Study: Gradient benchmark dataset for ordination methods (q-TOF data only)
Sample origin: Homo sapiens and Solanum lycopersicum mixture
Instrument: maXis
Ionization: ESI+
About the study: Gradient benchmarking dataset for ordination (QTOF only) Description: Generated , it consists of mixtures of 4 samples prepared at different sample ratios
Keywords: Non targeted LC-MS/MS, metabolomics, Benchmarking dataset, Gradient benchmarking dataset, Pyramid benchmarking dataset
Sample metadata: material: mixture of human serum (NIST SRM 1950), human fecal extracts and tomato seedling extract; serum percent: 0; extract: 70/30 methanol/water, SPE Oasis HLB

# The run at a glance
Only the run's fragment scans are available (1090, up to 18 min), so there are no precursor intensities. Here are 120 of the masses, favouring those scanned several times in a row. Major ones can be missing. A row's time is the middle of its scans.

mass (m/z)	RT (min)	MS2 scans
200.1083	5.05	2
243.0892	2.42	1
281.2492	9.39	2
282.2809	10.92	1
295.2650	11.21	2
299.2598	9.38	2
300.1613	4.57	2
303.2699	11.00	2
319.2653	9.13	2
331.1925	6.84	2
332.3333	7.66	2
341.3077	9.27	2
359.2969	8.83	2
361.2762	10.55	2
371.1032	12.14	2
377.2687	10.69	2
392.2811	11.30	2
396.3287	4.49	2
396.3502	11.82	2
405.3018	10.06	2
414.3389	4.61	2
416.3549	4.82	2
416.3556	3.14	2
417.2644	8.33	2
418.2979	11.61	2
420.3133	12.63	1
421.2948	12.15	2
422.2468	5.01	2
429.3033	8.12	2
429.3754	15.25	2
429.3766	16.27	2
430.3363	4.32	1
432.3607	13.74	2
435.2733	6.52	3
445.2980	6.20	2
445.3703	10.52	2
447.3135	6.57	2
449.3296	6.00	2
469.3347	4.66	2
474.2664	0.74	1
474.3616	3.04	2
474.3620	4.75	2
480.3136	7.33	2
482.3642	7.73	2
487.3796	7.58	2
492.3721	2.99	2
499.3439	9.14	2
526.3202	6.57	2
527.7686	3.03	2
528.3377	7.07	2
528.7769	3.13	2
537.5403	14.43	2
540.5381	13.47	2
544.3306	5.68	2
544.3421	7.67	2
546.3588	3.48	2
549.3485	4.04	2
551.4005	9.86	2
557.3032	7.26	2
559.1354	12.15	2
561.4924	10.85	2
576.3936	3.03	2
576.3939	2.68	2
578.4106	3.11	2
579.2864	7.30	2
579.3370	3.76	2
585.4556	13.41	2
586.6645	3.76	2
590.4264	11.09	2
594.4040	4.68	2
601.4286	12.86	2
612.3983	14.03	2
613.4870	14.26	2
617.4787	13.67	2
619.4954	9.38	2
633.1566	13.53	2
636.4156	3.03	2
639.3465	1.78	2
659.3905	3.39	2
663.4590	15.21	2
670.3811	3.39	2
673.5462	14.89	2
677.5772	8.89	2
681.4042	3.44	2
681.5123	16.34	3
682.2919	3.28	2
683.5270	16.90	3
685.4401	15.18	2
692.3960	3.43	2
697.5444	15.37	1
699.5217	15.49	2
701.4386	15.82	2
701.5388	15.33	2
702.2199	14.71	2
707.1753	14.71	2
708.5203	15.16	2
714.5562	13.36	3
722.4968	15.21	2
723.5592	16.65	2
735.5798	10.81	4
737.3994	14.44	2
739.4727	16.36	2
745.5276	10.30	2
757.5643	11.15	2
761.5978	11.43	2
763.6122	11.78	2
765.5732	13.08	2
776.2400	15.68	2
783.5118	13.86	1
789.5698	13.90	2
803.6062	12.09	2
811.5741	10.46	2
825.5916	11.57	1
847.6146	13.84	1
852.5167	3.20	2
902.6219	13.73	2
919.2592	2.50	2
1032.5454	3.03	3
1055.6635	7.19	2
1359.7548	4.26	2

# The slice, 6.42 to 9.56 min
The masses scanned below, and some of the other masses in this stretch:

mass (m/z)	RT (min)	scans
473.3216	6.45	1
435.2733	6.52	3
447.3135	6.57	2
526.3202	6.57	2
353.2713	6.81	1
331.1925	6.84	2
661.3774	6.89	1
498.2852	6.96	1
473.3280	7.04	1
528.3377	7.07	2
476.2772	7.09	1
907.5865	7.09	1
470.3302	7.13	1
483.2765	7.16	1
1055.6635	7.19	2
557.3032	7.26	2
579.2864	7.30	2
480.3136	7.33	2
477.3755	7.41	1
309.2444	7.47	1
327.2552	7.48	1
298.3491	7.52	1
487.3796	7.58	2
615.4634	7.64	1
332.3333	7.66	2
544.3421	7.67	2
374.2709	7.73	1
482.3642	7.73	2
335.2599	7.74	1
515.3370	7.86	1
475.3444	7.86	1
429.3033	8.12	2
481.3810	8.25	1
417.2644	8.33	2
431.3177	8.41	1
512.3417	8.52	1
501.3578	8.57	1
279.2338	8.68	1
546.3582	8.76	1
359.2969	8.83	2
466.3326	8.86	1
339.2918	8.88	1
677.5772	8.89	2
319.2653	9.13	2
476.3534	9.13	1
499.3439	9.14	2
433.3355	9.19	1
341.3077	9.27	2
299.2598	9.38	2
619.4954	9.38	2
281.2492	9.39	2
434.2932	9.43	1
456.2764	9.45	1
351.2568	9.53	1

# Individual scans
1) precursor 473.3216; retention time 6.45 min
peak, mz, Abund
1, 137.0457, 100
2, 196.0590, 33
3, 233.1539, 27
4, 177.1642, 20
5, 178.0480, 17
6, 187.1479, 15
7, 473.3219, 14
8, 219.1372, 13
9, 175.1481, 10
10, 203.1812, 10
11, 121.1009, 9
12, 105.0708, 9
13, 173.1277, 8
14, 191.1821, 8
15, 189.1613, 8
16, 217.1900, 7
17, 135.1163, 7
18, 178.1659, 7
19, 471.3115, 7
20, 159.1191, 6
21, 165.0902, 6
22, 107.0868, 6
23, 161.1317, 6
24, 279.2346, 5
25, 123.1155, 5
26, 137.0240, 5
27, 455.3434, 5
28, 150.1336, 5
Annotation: Low-mass fragments fit 161.1317 C12H17+, 137.0457 C5H5N4O+, 135.1163 C10H15+, 121.1009 C9H13+. No formula scored well. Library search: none.

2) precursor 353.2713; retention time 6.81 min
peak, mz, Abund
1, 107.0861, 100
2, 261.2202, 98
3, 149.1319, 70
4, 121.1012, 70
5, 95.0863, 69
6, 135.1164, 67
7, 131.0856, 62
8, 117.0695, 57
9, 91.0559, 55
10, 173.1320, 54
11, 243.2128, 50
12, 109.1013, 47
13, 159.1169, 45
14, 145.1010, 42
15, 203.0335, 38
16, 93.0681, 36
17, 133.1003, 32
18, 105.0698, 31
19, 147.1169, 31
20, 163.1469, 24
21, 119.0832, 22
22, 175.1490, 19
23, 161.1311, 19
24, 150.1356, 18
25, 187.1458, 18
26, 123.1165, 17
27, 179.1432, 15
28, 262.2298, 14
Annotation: Likely formula C21H36O4 ([M+H]+, ion C21H37O4+).
Assigned peaks:
262.2298 C18H30O+•
261.2202 C18H29O+
179.1432 C12H19O+
173.1320 C13H17+
163.1469 C12H19+
159.1169 C12H15+
149.1319 C11H17+
147.1169 C11H15+
145.1010 C11H13+
135.1164 C10H15+
133.1003 C10H13+
131.0856 C10H11+
123.1165 C9H15+
121.1012 C9H13+
117.0695 C9H9+
109.1013 C8H13+
107.0861 C8H11+
105.0698 C8H9+
95.0863 C7H11+

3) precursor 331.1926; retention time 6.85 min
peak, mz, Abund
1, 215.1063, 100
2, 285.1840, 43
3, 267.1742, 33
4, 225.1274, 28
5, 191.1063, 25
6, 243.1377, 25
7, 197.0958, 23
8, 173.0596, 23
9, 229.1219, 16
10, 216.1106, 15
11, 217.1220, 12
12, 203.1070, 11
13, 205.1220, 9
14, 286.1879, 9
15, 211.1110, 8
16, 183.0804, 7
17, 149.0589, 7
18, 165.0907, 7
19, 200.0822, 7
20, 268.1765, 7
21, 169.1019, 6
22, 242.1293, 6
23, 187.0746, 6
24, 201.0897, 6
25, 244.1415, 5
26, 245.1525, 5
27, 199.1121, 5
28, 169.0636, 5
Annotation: C20H26O4, seen as [M+H]+. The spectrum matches carnosol, CC(C)c1cc2c(c(O)c1O)C13CCCC(C)(C)C1CC2OC3=O (MSI level 2).
Assigned peaks:
285.1840 C19H25O2+
267.1742 C19H23O+
245.1525 C16H21O2+
243.1377 C16H19O2+
229.1219 C15H17O2+
225.1274 C16H17O+
217.1220 C14H17O2+
215.1063 C14H15O2+
211.1110 C15H15O+
205.1220 C13H17O2+
203.1070 C13H15O2+
201.0897 C13H13O2+
199.1121 C14H15O+
197.0958 C14H13O+
191.1063 C12H15O2+
187.0746 C12H11O2+
183.0804 C13H11O+
173.0596 C11H9O2+
169.0636 C12H9O+
165.0907 C10H13O2+
149.0589 C9H9O2+

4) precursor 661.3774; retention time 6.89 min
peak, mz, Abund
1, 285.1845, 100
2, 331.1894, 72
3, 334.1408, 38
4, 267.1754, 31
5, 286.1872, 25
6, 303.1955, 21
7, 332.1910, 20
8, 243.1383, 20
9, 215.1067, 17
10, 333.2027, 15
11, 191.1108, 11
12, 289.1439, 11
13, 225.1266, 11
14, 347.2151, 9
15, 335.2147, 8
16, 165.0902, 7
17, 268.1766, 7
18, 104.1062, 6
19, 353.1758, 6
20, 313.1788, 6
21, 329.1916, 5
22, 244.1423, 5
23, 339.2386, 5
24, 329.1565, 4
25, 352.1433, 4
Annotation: Comes out with scan 3, and together they fit one molecule, C20H26O4, as [M+H]+ there and [2M+H]+ here. That would make the ion C40H53O8+.
Assigned peaks:
339.2386 C16H35O7+
334.1408 C18H22O6+•
331.1894 C20H27O4+
313.1788 C20H25O3+
303.1955 C19H27O3+
289.1439 C17H21O4+
285.1845 C19H25O2+
243.1383 C16H19O2+
225.1266 C16H17O+
215.1067 C14H15O2+
165.0902 C10H13O2+

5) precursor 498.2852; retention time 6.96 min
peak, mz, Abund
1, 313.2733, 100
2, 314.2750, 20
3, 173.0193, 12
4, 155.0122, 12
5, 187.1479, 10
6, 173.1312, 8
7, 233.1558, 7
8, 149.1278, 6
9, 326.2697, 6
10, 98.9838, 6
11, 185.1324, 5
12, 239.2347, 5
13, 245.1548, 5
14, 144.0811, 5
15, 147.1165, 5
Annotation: Ion formula C22H45NO9P+; adduct and structure open. Class: Glycerophospholipids.
Assigned peaks:
326.2697 C19H36NO3+
313.2733 C19H37O3+
187.1479 C14H19+
185.1324 C14H17+
173.1312 C13H17+
147.1165 C11H15+
144.0811 C10H10N+
98.9838 H4O4P+

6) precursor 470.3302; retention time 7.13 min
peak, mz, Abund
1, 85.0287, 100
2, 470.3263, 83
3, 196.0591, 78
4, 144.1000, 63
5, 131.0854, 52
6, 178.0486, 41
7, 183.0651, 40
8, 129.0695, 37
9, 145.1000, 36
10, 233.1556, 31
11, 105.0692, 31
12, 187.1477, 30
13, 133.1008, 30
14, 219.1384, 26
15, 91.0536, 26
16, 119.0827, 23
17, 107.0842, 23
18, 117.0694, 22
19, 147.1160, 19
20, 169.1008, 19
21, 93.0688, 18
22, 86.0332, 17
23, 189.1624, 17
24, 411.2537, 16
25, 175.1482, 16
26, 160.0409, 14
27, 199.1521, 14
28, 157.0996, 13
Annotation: Ion formula C29H44NO4+; adduct and structure open.
Assigned peaks:
470.3263 C29H44NO4+ precursor
411.2537 C26H35O4+
219.1384 C14H19O2+
196.0591 C9H10NO4+
189.1624 C14H21+
187.1477 C14H19+
183.0651 C9H11O4+
178.0486 C9H8NO3+
175.1482 C13H19+
169.1008 C13H13+
147.1160 C11H15+
145.1000 C11H13+
133.1008 C10H13+
131.0854 C10H11+
129.0695 C10H9+
117.0694 C9H9+
105.0692 C8H9+
93.0688 C7H9+
91.0536 C7H7+
85.0287 C4H5O2+

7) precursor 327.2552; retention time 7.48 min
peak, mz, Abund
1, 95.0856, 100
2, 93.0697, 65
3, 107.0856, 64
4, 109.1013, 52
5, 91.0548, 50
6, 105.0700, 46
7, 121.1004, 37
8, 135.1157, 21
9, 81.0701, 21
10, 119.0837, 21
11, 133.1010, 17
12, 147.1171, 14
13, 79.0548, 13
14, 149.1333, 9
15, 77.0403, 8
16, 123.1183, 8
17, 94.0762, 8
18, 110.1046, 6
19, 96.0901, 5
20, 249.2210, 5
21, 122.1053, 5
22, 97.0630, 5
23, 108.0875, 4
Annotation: Likely formula C19H34O4 ([M+H]+, ion C19H35O4+). Class: Fatty Acyls.
Assigned peaks:
249.2210 C17H29O+
147.1171 C11H15+
135.1157 C10H15+
133.1010 C10H13+
121.1004 C9H13+
109.1013 C8H13+
107.0856 C8H11+
105.0700 C8H9+
95.0856 C7H11+
93.0697 C7H9+
91.0548 C7H7+
81.0701 C6H9+
79.0548 C6H7+

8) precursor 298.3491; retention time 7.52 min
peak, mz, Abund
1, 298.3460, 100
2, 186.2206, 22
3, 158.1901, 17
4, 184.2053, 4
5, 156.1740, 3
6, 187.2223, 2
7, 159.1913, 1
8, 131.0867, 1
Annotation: Ion formula C20H44N+; adduct and structure open.
Assigned peaks:
298.3460 C20H44N+ precursor
186.2206 C12H28N+
184.2053 C12H26N+
158.1901 C10H24N+
156.1740 C10H22N+

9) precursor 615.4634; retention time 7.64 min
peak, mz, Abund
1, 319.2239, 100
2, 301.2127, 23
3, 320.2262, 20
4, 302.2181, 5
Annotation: Ion formula C36H64NaO6+; adduct and structure open. Class: Fatty Acyls.
Assigned peaks:
319.2239 C18H32NaO3+
301.2127 C18H30NaO2+

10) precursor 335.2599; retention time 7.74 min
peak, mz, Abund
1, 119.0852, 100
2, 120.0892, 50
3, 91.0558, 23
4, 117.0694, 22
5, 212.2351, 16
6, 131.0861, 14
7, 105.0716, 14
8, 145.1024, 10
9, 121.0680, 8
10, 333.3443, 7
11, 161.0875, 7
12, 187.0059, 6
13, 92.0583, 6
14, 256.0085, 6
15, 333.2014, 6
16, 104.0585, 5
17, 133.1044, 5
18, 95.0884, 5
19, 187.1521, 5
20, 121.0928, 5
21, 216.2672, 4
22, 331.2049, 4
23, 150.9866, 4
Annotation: Tentative composition C21H35O3+.
Assigned peaks:
131.0861 C10H11+
119.0852 C9H11+
117.0694 C9H9+

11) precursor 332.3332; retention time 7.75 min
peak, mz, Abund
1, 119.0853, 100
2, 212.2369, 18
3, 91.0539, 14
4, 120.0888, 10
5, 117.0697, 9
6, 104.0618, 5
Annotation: Ion formula C23H42N+; adduct and structure open.
Assigned peaks:
212.2369 C14H30N+
119.0853 C9H11+
117.0697 C9H9+
91.0539 C7H7+

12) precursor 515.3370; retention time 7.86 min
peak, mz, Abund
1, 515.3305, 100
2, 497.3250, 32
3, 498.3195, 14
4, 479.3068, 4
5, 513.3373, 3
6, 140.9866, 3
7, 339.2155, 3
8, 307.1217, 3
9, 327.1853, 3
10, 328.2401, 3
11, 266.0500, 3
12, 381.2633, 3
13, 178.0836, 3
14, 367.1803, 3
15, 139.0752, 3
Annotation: Likely formula C29H48O6 ([M+Na]+, ion C29H48NaO6+).
Assigned peaks:
515.3305 C29H48NaO6+ precursor
497.3250 C29H46NaO5+
381.2633 C22H37O5+
339.2155 C19H31O5+
139.0752 C8H11O2+

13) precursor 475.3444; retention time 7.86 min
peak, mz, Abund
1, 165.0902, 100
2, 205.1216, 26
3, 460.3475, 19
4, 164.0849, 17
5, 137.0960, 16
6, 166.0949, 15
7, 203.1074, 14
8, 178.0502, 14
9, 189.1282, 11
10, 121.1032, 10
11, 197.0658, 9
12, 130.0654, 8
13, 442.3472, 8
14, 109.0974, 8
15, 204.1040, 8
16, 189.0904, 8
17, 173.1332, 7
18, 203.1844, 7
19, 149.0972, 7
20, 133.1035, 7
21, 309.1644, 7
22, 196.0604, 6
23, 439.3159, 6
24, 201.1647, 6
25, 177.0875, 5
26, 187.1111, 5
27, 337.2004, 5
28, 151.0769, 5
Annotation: Ion formula C29H47O5+; adduct and structure open.
Assigned peaks:
337.2004 C19H29O5+
205.1216 C13H17O2+
189.0904 C12H13O2+
187.1111 C13H15O+
165.0902 C10H13O2+
137.0960 C9H13O+

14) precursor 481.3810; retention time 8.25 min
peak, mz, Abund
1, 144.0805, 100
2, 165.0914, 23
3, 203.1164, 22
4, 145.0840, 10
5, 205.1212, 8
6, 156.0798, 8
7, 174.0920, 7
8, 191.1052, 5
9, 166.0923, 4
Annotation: Likely formula C31H48N2O2 ([M+H]+, ion C31H49N2O2+).
Assigned peaks:
205.1212 C13H17O2+
165.0914 C10H13O2+
156.0798 C11H10N+
144.0805 C10H10N+

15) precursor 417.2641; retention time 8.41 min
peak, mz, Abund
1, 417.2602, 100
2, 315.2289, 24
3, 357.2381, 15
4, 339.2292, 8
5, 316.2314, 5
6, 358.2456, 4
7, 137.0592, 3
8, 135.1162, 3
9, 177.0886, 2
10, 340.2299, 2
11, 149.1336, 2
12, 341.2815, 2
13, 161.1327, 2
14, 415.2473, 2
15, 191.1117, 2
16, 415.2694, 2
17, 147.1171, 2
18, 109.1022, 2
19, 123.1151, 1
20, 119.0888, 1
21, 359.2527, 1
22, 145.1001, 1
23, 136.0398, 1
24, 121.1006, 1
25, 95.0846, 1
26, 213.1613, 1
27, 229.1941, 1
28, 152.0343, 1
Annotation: Likely formula C23H38O5 ([M+Na]+, ion C23H38NaO5+).
Assigned peaks:
417.2602 C23H38NaO5+ precursor
358.2456 C21H35NaO3+•
357.2381 C21H34NaO3+
339.2292 C21H32NaO2+
315.2289 C19H32NaO2+
229.1941 C17H25+
177.0886 C9H14NaO2+
161.1327 C12H17+
147.1171 C11H15+
145.1001 C11H13+
137.0592 C8H9O2+
135.1162 C10H15+
121.1006 C9H13+
95.0846 C7H11+

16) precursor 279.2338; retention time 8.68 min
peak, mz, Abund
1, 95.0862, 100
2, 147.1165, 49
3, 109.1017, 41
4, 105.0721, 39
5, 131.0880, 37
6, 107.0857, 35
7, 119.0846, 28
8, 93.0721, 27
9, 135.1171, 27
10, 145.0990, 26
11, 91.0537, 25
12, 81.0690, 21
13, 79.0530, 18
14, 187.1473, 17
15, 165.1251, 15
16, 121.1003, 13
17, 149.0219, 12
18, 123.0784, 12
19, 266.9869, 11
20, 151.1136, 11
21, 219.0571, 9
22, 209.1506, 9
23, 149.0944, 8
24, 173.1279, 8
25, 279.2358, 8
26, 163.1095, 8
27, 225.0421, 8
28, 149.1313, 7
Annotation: Ion formula C18H31O2+; adduct and structure open. This scan alone may not settle the call.
Assigned peaks:
149.1313 C11H17+
147.1165 C11H15+
135.1171 C10H15+
121.1003 C9H13+
119.0846 C9H11+
109.1017 C8H13+
107.0857 C8H11+
95.0862 C7H11+
91.0537 C7H7+
81.0690 C6H9+

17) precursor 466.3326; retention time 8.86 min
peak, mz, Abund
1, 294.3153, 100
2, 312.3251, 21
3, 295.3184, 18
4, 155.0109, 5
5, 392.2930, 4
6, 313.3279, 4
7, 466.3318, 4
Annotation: LPE O-18:1, C23H48NO6P, [M+H]+ (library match). The chain is known only by its carbons and double bonds.
Assigned peaks:
466.3318 C23H49NO6P+ precursor
392.2930 C20H43NO4P+
312.3251 C20H42NO+
294.3153 C20H40N+
155.0109 C3H8O5P+

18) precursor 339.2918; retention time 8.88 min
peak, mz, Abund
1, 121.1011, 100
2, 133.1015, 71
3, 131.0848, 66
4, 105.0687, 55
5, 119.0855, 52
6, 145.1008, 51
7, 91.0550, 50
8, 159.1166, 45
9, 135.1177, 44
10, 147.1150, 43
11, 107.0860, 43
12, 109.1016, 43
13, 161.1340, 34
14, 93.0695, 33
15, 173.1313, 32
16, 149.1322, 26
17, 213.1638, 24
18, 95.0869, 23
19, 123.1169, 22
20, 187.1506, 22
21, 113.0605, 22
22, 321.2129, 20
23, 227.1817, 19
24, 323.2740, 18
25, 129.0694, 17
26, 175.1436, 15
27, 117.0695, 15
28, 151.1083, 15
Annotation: Ion formula C21H39O3+; adduct and structure open.
Assigned peaks:
173.1313 C13H17+
159.1166 C12H15+
149.1322 C11H17+
145.1008 C11H13+
133.1015 C10H13+
131.0848 C10H11+
129.0694 C10H9+
123.1169 C9H15+
121.1011 C9H13+
119.0855 C9H11+
117.0695 C9H9+
109.1016 C8H13+
107.0860 C8H11+
93.0695 C7H9+
91.0550 C7H7+

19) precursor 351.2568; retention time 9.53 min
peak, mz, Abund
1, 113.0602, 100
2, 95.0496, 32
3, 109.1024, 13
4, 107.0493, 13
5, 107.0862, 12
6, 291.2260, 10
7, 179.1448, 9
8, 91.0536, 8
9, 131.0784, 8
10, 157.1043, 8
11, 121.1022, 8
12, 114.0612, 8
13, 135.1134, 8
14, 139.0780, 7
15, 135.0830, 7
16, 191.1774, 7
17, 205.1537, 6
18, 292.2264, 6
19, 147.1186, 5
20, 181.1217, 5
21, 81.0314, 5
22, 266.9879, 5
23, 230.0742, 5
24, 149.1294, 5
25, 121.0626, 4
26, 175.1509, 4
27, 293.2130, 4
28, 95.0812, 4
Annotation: Ion formula C21H35O4+; adduct and structure open. This scan alone may not settle the call.
Assigned peaks:
181.1217 C11H17O2+
113.0602 C6H9O2+
107.0862 C8H11+
107.0493 C7H7O+
95.0496 C6H7O+
91.0536 C7H7+

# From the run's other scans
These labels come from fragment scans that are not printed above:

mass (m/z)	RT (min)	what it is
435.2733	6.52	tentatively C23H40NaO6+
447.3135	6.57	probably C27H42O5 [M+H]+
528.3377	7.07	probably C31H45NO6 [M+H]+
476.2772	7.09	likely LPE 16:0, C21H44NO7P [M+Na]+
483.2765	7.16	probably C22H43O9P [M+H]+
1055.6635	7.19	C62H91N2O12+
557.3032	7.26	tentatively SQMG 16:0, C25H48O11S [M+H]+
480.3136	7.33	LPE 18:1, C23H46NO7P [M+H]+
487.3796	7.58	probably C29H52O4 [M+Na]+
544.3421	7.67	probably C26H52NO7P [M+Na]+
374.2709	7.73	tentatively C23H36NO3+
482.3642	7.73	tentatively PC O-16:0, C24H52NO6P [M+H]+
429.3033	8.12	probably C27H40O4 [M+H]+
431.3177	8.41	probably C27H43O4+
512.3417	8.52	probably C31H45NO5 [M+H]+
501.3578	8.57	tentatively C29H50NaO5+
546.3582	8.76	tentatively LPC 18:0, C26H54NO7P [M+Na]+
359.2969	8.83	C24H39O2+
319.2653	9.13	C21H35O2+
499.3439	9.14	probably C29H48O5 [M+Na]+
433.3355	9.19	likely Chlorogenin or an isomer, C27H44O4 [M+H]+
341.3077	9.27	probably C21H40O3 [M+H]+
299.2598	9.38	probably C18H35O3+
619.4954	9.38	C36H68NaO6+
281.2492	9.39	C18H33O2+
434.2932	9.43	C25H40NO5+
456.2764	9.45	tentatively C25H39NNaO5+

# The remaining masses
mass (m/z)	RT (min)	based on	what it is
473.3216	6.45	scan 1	unlabelled
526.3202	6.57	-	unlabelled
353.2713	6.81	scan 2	probably C21H36O4 [M+H]+
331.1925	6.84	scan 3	putatively carnosol, C20H26O4 [M+H]+
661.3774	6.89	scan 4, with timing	probably [2M+H]+ of the molecule that gives 331.1925 (putatively carnosol)
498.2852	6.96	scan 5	C22H45NO9P+
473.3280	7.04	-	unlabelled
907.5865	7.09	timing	probably [2M+H]+ of the molecule that gives 476.2772 (likely LPE 16:0)
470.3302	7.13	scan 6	C29H44NO4+
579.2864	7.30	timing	probably [M+Na]+ of the molecule that gives 557.3032 (tentatively SQMG 16:0)
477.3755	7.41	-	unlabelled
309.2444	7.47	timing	probably [M+H-H2O]+ of the molecule that gives 327.2552 (C19H34O4)
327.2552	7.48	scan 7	probably C19H34O4 [M+H]+
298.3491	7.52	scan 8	C20H44N+
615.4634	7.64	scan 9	C36H64NaO6+
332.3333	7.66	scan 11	C23H42N+
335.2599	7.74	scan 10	tentatively C21H35O3+
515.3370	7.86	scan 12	probably C29H48O6 [M+Na]+
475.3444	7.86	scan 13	C29H47O5+
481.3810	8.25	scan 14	probably C31H48N2O2 [M+H]+
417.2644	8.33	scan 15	probably C23H38O5 [M+Na]+
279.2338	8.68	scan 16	probably C18H31O2+
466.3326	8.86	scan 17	putatively LPE O-18:1, C23H48NO6P [M+H]+
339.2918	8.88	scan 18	C21H39O3+
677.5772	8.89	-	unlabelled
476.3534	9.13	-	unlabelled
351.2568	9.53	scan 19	probably C21H35O4+

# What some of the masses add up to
- At 6.84 min, 2 masses probably come from one molecule, putatively carnosol (C20H26O4): 331.1925 [M+H]+ and 661.3774 [2M+H]+.
- At 7.09 min, 2 masses probably come from one molecule, likely LPE 16:0 (C21H44NO7P): 476.2772 [M+Na]+ and 907.5865 [2M+H]+.
- At 7.26 min, 2 masses probably come from one molecule, tentatively SQMG 16:0 (C25H48O11S): 557.3032 [M+H]+ and 579.2864 [M+Na]+.
- At 7.48 min, 2 masses probably come from one molecule, C19H34O4: 327.2552 [M+H]+ and 309.2444 [M+H-H2O]+.